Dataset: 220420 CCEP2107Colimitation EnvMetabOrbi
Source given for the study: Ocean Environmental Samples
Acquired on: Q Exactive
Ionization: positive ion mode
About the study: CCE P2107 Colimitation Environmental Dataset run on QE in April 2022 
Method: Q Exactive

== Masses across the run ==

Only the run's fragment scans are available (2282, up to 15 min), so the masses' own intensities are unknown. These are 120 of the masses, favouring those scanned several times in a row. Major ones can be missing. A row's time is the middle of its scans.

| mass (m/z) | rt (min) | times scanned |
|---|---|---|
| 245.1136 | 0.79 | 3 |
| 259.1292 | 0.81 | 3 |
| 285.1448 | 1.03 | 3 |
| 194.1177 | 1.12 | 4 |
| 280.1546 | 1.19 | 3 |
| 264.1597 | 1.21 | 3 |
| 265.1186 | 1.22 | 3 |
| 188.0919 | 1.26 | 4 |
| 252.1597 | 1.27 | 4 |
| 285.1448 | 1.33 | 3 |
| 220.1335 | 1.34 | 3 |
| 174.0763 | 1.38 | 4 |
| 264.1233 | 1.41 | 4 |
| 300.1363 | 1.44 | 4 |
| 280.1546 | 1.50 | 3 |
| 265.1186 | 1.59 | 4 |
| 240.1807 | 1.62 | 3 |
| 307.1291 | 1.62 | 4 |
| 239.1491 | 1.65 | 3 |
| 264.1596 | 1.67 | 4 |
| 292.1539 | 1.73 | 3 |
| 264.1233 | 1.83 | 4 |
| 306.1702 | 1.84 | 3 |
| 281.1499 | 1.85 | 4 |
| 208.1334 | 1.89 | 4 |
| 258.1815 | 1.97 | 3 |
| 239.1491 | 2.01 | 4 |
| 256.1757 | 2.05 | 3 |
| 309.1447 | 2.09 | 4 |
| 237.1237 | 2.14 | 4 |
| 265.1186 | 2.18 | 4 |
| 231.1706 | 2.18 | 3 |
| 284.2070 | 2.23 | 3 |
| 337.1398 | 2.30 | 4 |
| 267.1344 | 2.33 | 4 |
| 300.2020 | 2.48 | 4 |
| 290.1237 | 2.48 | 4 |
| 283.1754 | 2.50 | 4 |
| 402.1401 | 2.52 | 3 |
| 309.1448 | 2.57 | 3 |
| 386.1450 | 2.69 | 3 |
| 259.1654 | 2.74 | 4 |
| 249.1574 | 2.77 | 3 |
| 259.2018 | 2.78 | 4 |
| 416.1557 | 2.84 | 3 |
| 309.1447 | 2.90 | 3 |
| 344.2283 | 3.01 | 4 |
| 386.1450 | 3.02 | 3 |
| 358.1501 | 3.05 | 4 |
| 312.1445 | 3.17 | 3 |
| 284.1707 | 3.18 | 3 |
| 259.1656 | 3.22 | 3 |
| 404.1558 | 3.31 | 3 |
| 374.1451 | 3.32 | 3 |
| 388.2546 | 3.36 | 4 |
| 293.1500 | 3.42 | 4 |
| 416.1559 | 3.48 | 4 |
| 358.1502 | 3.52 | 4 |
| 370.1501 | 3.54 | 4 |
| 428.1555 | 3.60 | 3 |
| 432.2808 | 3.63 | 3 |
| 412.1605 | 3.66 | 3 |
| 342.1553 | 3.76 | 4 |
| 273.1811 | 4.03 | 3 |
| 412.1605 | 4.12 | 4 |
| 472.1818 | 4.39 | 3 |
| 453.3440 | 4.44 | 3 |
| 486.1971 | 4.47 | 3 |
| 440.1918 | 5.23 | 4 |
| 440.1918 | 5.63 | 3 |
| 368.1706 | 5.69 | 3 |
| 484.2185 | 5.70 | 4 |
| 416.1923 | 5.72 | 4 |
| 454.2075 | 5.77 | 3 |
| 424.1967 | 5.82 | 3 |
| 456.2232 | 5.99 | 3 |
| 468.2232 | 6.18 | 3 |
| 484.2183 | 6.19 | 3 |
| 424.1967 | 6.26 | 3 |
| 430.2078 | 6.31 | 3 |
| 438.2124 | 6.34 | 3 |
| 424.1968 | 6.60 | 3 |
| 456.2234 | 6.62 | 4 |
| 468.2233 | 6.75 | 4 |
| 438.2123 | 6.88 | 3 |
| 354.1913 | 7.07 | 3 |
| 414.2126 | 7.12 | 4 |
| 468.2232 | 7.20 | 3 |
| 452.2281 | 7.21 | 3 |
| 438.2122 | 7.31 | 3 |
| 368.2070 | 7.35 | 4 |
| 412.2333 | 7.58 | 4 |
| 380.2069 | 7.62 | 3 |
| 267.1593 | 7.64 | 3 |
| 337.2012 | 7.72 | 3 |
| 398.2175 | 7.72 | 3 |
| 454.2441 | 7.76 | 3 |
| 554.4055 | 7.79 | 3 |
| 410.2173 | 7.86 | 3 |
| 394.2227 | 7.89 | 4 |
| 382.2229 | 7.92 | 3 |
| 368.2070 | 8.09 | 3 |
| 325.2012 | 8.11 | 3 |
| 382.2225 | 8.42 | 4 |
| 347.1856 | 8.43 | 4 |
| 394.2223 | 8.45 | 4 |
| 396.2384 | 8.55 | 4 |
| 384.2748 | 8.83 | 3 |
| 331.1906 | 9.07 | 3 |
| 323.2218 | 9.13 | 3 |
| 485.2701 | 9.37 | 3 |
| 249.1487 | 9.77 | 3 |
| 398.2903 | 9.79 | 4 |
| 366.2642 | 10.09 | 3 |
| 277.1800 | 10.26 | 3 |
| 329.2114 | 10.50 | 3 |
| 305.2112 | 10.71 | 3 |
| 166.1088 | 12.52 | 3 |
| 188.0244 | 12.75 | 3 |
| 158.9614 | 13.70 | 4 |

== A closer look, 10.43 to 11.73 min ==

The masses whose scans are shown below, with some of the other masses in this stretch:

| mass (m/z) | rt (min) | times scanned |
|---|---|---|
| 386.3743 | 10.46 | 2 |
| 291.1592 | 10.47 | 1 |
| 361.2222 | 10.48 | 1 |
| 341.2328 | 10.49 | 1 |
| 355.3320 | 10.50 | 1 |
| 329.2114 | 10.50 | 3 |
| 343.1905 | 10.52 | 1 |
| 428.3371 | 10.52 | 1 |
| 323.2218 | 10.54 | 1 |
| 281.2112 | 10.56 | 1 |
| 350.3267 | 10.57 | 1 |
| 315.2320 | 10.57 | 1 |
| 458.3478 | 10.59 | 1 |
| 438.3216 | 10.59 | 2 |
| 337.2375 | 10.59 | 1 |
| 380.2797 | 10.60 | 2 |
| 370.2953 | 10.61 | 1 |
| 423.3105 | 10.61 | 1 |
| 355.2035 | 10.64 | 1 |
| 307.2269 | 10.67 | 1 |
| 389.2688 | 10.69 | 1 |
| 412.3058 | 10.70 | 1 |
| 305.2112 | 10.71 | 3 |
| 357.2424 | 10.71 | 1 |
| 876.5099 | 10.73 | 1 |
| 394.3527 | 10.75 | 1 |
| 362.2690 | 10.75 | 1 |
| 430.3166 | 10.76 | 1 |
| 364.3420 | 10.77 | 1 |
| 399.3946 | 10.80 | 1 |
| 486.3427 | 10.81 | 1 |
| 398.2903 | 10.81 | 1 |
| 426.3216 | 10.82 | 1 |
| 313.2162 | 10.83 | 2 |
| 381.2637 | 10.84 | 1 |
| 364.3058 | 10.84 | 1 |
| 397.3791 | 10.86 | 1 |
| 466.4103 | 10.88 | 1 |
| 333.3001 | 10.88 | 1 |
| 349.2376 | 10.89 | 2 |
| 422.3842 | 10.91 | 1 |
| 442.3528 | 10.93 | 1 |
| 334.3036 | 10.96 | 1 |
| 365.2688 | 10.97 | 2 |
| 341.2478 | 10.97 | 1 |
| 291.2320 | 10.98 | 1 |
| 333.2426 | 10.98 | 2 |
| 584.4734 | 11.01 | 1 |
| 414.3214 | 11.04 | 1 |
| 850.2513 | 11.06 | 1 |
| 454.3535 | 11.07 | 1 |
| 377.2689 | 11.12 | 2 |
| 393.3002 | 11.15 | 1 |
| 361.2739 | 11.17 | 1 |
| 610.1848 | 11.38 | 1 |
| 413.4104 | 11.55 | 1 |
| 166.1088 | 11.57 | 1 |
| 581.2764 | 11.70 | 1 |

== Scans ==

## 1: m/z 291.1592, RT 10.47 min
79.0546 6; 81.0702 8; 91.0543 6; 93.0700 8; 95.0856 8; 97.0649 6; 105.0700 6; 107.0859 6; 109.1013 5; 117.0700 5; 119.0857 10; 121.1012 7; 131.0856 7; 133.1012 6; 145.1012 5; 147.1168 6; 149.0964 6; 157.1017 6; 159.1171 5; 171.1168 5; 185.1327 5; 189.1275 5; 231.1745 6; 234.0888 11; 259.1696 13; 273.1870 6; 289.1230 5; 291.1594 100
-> Ion C17H23O4+, likely [M+H]+ of C17H22O4; structure open. Estimated probability 0.91.
Peak assignments: 291.1594 C17H23O4+ (precursor); 234.0888 C13H14O4+•; 189.1275 C13H17O+; 185.1327 C14H17+; 171.1168 C13H15+; 159.1171 C12H15+; 157.1017 C12H13+; 149.0964 C10H13O+; 147.1168 C11H15+; 145.1012 C11H13+; 131.0856 C10H11+; 121.1012 C9H13+; 119.0857 C9H11+; 117.0700 C9H9+; 109.1013 C8H13+; 107.0859 C8H11+; 105.0700 C8H9+; 97.0649 C6H9O+; 95.0856 C7H11+; 93.0700 C7H9+; 91.0543 C7H7+; 81.0702 C6H9+; 79.0546 C6H7+

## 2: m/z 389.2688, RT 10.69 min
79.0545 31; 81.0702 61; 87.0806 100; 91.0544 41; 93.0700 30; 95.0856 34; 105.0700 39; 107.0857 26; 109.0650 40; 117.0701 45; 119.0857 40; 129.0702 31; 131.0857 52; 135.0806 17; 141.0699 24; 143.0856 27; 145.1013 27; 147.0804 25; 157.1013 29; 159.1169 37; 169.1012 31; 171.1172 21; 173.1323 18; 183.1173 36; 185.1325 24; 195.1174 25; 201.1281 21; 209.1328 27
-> Composition C24H37O4+; not identified further. Estimated probability 1.00.
Peak assignments: 209.1328 C16H17+; 201.1281 C14H17O+; 195.1174 C15H15+; 185.1325 C14H17+; 183.1173 C14H15+; 173.1323 C13H17+; 171.1172 C13H15+; 169.1012 C13H13+; 159.1169 C12H15+; 157.1013 C12H13+; 147.0804 C10H11O+; 145.1013 C11H13+; 143.0856 C11H11+; 141.0699 C11H9+; 135.0806 C9H11O+; 131.0857 C10H11+; 129.0702 C10H9+; 119.0857 C9H11+; 117.0701 C9H9+; 109.0650 C7H9O+; 107.0857 C8H11+; 105.0700 C8H9+; 95.0856 C7H11+; 93.0700 C7H9+; 91.0544 C7H7+; 87.0806 C5H11O+; 81.0702 C6H9+; 79.0545 C6H7+

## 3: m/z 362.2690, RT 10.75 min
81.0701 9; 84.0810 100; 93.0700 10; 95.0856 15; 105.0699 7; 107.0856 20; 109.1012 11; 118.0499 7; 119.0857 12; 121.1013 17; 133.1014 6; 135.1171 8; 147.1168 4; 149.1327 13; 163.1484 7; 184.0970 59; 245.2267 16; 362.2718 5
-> Composition C22H36NO3+; not identified further. Estimated probability 0.99.
Peak assignments: 362.2718 C22H36NO3+ (precursor); 245.2267 C18H29+; 184.0970 C9H14NO3+; 163.1484 C12H19+; 149.1327 C11H17+; 147.1168 C11H15+; 135.1171 C10H15+; 121.1013 C9H13+; 119.0857 C9H11+; 118.0499 C4H8NO3+; 109.1012 C8H13+; 107.0856 C8H11+; 105.0699 C8H9+; 95.0856 C7H11+; 93.0700 C7H9+; 84.0810 C5H10N+; 81.0701 C6H9+

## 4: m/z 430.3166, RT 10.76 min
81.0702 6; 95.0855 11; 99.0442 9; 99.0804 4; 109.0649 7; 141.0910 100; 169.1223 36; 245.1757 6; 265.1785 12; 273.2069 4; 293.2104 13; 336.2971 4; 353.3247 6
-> Ion formula probably C23H44NO6+. Another ion of the same compound would help confirm this. Estimated probability 0.85.
Peak assignments: 273.2069 C15H29O4+; 245.1757 C13H25O4+; 169.1223 C10H17O2+; 141.0910 C8H13O2+; 109.0649 C7H9O+; 99.0804 C6H11O+; 99.0442 C5H7O2+; 95.0855 C7H11+; 81.0702 C6H9+

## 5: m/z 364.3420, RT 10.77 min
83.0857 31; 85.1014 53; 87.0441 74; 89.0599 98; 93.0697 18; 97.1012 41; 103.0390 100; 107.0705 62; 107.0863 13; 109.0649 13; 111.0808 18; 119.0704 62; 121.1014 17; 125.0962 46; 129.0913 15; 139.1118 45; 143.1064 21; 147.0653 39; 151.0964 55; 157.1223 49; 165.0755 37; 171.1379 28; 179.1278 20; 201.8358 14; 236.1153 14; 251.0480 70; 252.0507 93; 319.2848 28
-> Ion C20H46NO4+, likely [M+NH4]+ of C20H42O4; structure open. A better scan would help confirm this. Estimated probability 0.70.
Peak assignments: 319.2848 C18H39O4+; 179.1278 C8H19O4+; 171.1379 C10H19O2+; 157.1223 C9H17O2+; 151.0964 C6H15O4+; 143.1064 C8H15O2+; 139.1118 C9H15O+; 129.0913 C7H13O2+; 125.0962 C8H13O+; 121.1014 C9H13+; 119.0704 C5H11O3+; 111.0808 C7H11O+; 109.0649 C7H9O+; 107.0863 C8H11+; 107.0705 C4H11O3+; 103.0390 C4H7O3+; 97.1012 C7H13+; 93.0697 C7H9+; 87.0441 C4H7O2+; 85.1014 C6H13+; 83.0857 C6H11+

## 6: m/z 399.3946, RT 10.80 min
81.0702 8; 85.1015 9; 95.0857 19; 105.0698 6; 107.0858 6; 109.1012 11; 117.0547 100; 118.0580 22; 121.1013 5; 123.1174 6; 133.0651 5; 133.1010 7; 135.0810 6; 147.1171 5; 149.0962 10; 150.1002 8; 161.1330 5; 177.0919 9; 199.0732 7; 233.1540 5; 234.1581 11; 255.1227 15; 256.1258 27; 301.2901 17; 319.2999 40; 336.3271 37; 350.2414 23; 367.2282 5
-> Low-mass fragments fit 149.0962 C10H13O+, 135.0810 C9H11O+, 123.1174 C9H15+, 117.0547 C5H9O3+, 109.1012 C8H13+, 107.0858 C8H11+, 105.0698 C8H9+, 95.0857 C7H11+, 85.1015 C6H13+, 81.0702 C6H9+.

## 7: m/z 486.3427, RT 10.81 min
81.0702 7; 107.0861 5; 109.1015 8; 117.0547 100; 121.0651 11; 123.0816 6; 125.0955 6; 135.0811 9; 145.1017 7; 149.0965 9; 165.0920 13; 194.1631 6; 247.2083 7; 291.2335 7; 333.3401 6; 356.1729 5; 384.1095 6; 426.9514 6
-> Tentatively CCCCCCCCCc1ccc(OCCOCCOCCOCCOCC(=O)OC)cc1 or a related isomer (C26H44O7, [M+NH4]+). Estimated probability 0.50.
Peak assignments: 165.0920 C10H13O2+; 149.0965 C10H13O+; 145.1017 C11H13+; 135.0811 C9H11O+; 125.0955 C8H13O+; 121.0651 C8H9O+; 117.0547 C5H9O3+; 109.1015 C8H13+; 107.0861 C8H11+; 81.0702 C6H9+

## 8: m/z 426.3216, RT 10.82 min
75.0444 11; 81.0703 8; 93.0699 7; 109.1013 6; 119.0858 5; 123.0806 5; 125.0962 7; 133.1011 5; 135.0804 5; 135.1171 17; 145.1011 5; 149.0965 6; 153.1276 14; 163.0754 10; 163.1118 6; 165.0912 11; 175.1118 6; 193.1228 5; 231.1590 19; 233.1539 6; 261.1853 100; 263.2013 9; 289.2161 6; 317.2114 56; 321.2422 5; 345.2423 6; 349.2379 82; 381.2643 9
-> Ion formula probably C24H44NO5+.

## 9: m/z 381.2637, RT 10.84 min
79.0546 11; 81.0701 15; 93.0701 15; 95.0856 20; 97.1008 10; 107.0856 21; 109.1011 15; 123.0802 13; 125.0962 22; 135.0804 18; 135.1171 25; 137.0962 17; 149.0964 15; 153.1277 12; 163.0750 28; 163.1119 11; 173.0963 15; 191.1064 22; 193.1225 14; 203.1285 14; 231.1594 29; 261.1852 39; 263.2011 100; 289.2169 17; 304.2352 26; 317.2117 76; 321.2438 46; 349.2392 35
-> Ion C22H37O5+, likely [M+H]+ of C22H36O5; structure open. Estimated probability 0.87.
Peak assignments: 317.2117 C20H29O3+; 289.2169 C19H29O2+; 263.2011 C17H27O2+; 261.1852 C17H25O2+; 231.1594 C12H23O4+; 203.1285 C10H19O4+; 193.1225 C12H17O2+; 191.1064 C12H15O2+; 173.0963 C12H13O+; 163.1119 C11H15O+; 163.0750 C10H11O2+; 153.1277 C10H17O+; 149.0964 C10H13O+; 137.0962 C9H13O+; 135.1171 C10H15+; 135.0804 C9H11O+; 125.0962 C8H13O+; 123.0802 C8H11O+; 109.1011 C8H13+; 107.0856 C8H11+; 97.1008 C7H13+; 95.0856 C7H11+; 93.0701 C7H9+; 81.0701 C6H9+; 79.0546 C6H7+

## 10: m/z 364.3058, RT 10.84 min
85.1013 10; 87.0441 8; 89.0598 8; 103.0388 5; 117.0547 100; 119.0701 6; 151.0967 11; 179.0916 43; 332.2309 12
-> Tentatively methyl 2-[2-(2-dodecoxyethoxy)ethoxy]acetate, CCCCCCCCCCCCOCCOCCOCC(=O)OC or a related isomer (C19H38O5, [M+NH4]+). Estimated probability 0.53.
Peak assignments: 179.0916 C7H15O5+; 151.0967 C6H15O4+; 119.0701 C5H11O3+; 117.0547 C5H9O3+; 103.0388 C4H7O3+; 87.0441 C4H7O2+; 85.1013 C6H13+

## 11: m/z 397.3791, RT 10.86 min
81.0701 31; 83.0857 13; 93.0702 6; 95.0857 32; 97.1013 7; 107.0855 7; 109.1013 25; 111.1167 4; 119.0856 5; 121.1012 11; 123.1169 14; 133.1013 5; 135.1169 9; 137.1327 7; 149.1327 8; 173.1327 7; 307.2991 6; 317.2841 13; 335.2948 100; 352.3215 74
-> Candidate ion formulas, none certain: C24H49N2O2+, score 0.39. Precursor loses C2H7N to 352.3215. Low-mass fragments fit 173.1327 C13H17+, 149.1327 C11H17+, 137.1327 C10H17+, 135.1169 C10H15+, 123.1169 C9H15+, 121.1012 C9H13+, 119.0856 C9H11+, 109.1013 C8H13+, 107.0855 C8H11+, 97.1013 C7H13+, 95.0857 C7H11+, 93.0702 C7H9+, 83.0857 C6H11+, 81.0701 C6H9+.

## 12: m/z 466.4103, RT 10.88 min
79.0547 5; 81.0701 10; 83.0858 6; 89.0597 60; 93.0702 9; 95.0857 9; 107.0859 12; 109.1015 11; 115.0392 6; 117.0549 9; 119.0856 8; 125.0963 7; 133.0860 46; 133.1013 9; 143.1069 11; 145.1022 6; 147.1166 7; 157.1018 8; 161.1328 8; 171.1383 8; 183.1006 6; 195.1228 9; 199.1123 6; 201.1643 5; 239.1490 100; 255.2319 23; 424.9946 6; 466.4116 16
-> Ion C25H56NO6+, likely [M+NH4]+ of C25H52O6; structure open. Estimated probability 0.84.
Peak assignments: 466.4116 C25H56NO6+ (precursor); 255.2319 C16H31O2+; 239.1490 C10H23O6+; 201.1643 C15H21+; 195.1228 C8H19O5+; 171.1383 C10H19O2+; 161.1328 C12H17+; 157.1018 C12H13+; 147.1166 C11H15+; 145.1022 C11H13+; 143.1069 C8H15O2+; 125.0963 C8H13O+; 119.0856 C9H11+; 117.0549 C5H9O3+; 115.0392 C5H7O3+; 109.1015 C8H13+; 107.0859 C8H11+; 95.0857 C7H11+; 93.0702 C7H9+; 83.0858 C6H11+; 81.0701 C6H9+; 79.0547 C6H7+
Possible structures for C25H52O6 [M+NH4]+ (probability): CCCCCCCCCCCCCCCOCCOCCOCCOCCOCCO (0.22); CCCCCCCCCCCCCC(C)OCCOCCOCCOCCOCCO (in silico) (0.04); none of these (0.74)

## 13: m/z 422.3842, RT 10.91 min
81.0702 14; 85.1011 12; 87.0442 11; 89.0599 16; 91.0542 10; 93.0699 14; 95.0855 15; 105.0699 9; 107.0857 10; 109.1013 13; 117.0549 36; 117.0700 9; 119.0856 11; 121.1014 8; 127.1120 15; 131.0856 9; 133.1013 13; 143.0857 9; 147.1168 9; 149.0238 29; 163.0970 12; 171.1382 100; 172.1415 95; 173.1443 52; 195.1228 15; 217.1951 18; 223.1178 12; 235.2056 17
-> Ion formula probably C23H52NO5+. A better scan would help confirm this. Estimated probability 0.69.
Peak assignments: 217.1951 C16H25+; 195.1228 C8H19O5+; 171.1382 C10H19O2+; 163.0970 C7H15O4+; 147.1168 C11H15+; 131.0856 C10H11+; 127.1120 C8H15O+; 121.1014 C9H13+; 119.0856 C9H11+; 117.0700 C9H9+; 117.0549 C5H9O3+; 109.1013 C8H13+; 107.0857 C8H11+; 105.0699 C8H9+; 95.0855 C7H11+; 93.0699 C7H9+; 91.0542 C7H7+; 87.0442 C4H7O2+; 85.1011 C6H13+; 81.0702 C6H9+
Possible structures for C23H48O5 [M+NH4]+ (probability): 2-[2-[2-(2-pentadecoxyethoxy)ethoxy]ethoxy]ethanol, CCCCCCCCCCCCCCCOCCOCCOCCOCCO (0.17); none of these (0.83)

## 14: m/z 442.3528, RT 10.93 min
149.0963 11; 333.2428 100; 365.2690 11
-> Ion formula probably C25H48NO5+. Another ion of the same compound would help confirm this. Much of the strong signal is not assigned to this ion.

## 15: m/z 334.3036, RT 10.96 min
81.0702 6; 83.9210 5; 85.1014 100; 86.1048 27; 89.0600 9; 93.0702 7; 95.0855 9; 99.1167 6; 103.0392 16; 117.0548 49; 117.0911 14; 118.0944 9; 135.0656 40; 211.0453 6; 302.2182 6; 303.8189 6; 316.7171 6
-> Ion formula probably C19H41O4+. What was isolated is the M+1 isotope of that ion. Estimated probability 0.72.

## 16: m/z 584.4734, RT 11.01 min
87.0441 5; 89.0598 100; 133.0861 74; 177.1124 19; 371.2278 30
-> Tentatively CCCCCCCCCCCCCCOCCOCCOCCOCCOCCOCCOCCOCCO or a related isomer (C30H62O9, [M+NH4]+). Estimated probability 0.60.
Peak assignments: 371.2278 C16H35O9+; 177.1124 C8H17O4+; 89.0598 C4H9O2+; 87.0441 C4H7O2+

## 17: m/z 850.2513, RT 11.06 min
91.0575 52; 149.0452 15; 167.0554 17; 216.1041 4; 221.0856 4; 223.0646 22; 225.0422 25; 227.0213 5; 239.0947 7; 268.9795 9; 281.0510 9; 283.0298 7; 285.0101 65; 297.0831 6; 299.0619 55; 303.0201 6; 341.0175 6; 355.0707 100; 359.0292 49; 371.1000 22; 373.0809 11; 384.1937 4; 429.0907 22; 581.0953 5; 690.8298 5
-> Reads as siloxane background ion. Estimated probability 0.95.

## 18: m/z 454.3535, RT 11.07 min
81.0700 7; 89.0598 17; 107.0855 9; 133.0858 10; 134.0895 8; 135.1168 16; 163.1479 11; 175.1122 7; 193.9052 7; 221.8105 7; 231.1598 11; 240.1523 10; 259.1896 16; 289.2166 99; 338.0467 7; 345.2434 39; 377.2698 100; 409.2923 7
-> Ion formula probably C26H48NO5+. Another ion of the same compound would help confirm this. Estimated probability 0.59.
Peak assignments: 377.2698 C23H37O4+; 231.1598 C12H23O4+; 175.1122 C12H15O+; 163.1479 C12H19+; 135.1168 C10H15+; 107.0855 C8H11+; 81.0700 C6H9+

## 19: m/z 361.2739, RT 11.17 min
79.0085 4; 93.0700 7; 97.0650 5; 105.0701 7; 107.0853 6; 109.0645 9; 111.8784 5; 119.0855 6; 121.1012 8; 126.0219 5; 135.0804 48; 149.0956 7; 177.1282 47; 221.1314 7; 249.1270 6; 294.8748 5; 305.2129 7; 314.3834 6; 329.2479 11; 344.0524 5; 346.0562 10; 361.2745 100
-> Ion C23H37O3+, likely [M+H]+ of C23H36O3; structure open. Estimated probability 0.70.
Peak assignments: 361.2745 C23H37O3+ (precursor); 329.2479 C22H33O2+; 177.1282 C12H17O+; 149.0956 C10H13O+; 135.0804 C9H11O+; 121.1012 C9H13+; 119.0855 C9H11+; 109.0645 C7H9O+; 107.0853 C8H11+; 105.0701 C8H9+; 97.0650 C6H9O+; 93.0700 C7H9+

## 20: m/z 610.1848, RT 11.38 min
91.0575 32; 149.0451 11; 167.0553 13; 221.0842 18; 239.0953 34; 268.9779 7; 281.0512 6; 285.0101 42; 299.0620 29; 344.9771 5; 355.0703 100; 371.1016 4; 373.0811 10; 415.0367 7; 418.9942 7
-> Reads as siloxane background ion. Estimated probability 0.95.

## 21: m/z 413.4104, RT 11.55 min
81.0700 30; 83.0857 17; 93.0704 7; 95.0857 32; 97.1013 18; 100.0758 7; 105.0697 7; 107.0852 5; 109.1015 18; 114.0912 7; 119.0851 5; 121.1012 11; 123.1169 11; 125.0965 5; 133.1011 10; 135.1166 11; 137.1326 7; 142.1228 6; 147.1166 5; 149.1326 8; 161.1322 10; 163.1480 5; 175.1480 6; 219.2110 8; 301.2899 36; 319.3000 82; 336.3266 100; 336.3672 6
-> Candidate ion formulas, none certain: C25H53N2O2+, score 0.36. Low-mass fragments fit 163.1480 C12H19+, 161.1322 C12H17+, 149.1326 C11H17+, 142.1228 C8H16NO+, 137.1326 C10H17+, 135.1166 C10H15+, 123.1169 C9H15+, 121.1012 C9H13+, 114.0912 C6H12NO+, 109.1015 C8H13+, 107.0852 C8H11+, 105.0697 C8H9+, 100.0758 C5H10NO+, 97.1013 C7H13+, 95.0857 C7H11+, 93.0704 C7H9+, 83.0857 C6H11+, 81.0700 C6H9+.

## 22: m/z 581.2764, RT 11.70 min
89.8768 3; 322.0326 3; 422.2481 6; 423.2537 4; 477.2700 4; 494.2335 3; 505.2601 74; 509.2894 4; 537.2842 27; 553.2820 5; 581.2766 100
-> Ion C34H37N4O5+, likely [M+H]+ of C34H36N4O5; structure open. Estimated probability 0.89. Class: Tetrapyrroles and derivatives.
Peak assignments: 581.2766 C34H37N4O5+ (precursor); 553.2820 C33H37N4O4+; 505.2601 C32H33N4O2+; 494.2335 C32H32NO4+; 422.2481 C30H32NO+
Possible structures for C34H36N4O5 [M+H]+ (probability): C=CC1=C(C)c2cc3nc(c4c5[nH]c(cc6[nH]c(cc1n2)C(C)C6CC)c(C)c5C(=O)OC4=O)C(CCC(=O)OC)C3C (0.41); C=Cc1c2[nH]c(c1C)C=C1NC(=C3c4[nH]c(c(C)c4C(=O)C3C(=O)O)C=c3[nH]c(c(C)c3CC)=C2)C(CCC(=O)O)C1C (0.08); none of these (0.51)

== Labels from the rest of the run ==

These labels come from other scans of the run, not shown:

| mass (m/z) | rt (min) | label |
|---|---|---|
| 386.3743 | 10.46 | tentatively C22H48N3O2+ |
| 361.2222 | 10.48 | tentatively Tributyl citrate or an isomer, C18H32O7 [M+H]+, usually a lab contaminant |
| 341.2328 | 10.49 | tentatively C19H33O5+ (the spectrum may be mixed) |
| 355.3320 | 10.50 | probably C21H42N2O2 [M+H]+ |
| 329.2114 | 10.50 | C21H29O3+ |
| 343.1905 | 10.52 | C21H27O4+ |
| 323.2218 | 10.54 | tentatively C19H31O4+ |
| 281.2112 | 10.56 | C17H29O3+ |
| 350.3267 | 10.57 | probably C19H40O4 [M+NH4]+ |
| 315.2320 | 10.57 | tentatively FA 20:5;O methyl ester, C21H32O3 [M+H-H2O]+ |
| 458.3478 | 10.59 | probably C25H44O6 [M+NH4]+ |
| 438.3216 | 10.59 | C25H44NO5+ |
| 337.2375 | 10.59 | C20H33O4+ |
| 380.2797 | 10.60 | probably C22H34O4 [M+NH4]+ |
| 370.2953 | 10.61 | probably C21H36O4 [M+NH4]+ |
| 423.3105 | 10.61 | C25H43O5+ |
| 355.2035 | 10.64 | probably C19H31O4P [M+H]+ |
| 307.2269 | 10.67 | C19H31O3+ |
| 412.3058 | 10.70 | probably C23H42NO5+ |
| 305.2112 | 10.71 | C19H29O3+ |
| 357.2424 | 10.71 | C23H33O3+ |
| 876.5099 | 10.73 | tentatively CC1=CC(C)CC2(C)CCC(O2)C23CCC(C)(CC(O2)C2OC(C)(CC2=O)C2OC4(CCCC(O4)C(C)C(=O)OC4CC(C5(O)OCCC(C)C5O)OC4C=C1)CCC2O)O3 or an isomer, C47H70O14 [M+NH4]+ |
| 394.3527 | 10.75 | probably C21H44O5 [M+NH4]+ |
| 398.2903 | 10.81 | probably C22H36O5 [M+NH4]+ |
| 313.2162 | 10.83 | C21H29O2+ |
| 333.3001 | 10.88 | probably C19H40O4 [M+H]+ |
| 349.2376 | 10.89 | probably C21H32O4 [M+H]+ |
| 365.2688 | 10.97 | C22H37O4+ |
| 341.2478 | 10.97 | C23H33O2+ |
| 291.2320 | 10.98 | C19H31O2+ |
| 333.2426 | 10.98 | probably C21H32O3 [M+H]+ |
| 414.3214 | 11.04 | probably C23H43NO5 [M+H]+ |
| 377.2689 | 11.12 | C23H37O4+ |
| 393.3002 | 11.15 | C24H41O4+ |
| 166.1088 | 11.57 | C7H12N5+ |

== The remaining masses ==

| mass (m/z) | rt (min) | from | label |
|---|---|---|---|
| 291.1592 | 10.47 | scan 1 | probably C17H22O4 [M+H]+ |
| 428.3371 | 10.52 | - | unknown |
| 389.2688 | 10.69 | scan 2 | C24H37O4+ |
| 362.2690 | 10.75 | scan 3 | C22H36NO3+ |
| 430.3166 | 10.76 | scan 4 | tentatively C23H44NO6+ |
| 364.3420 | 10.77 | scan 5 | probably C20H42O4 [M+NH4]+ |
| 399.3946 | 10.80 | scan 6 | unknown |
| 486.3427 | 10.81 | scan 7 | tentatively CCCCCCCCCc1ccc(OCCOCCOCCOCCOCC(=O)OC)cc1 or an isomer, C26H44O7 [M+NH4]+, usually a lab contaminant |
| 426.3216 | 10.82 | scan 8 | tentatively C24H44NO5+ |
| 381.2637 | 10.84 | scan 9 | probably C22H36O5 [M+H]+ |
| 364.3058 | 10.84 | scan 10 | tentatively methyl 2-[2-(2-dodecoxyethoxy)ethoxy]acetate or an isomer, C19H38O5 [M+NH4]+, usually a lab contaminant |
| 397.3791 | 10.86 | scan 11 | unknown |
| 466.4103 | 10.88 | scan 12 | probably C25H52O6 [M+NH4]+ |
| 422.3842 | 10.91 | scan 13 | tentatively C23H52NO5+ |
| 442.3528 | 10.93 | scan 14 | tentatively C25H48NO5+ (the spectrum may be mixed) |
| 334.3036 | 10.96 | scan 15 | perhaps an isotope peak of C19H41O4+ |
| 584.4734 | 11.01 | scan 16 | tentatively CCCCCCCCCCCCCCOCCOCCOCCOCCOCCOCCOCCOCCO or an isomer, C30H62O9 [M+NH4]+, usually a lab contaminant |
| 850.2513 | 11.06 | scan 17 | probably a siloxane background ion |
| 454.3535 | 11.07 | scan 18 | tentatively C26H48NO5+ |
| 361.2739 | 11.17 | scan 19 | probably C23H36O3 [M+H]+ |
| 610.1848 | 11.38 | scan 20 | probably a siloxane background ion |
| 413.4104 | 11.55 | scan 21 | unknown |
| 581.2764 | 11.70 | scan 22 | probably C34H36N4O5 [M+H]+ |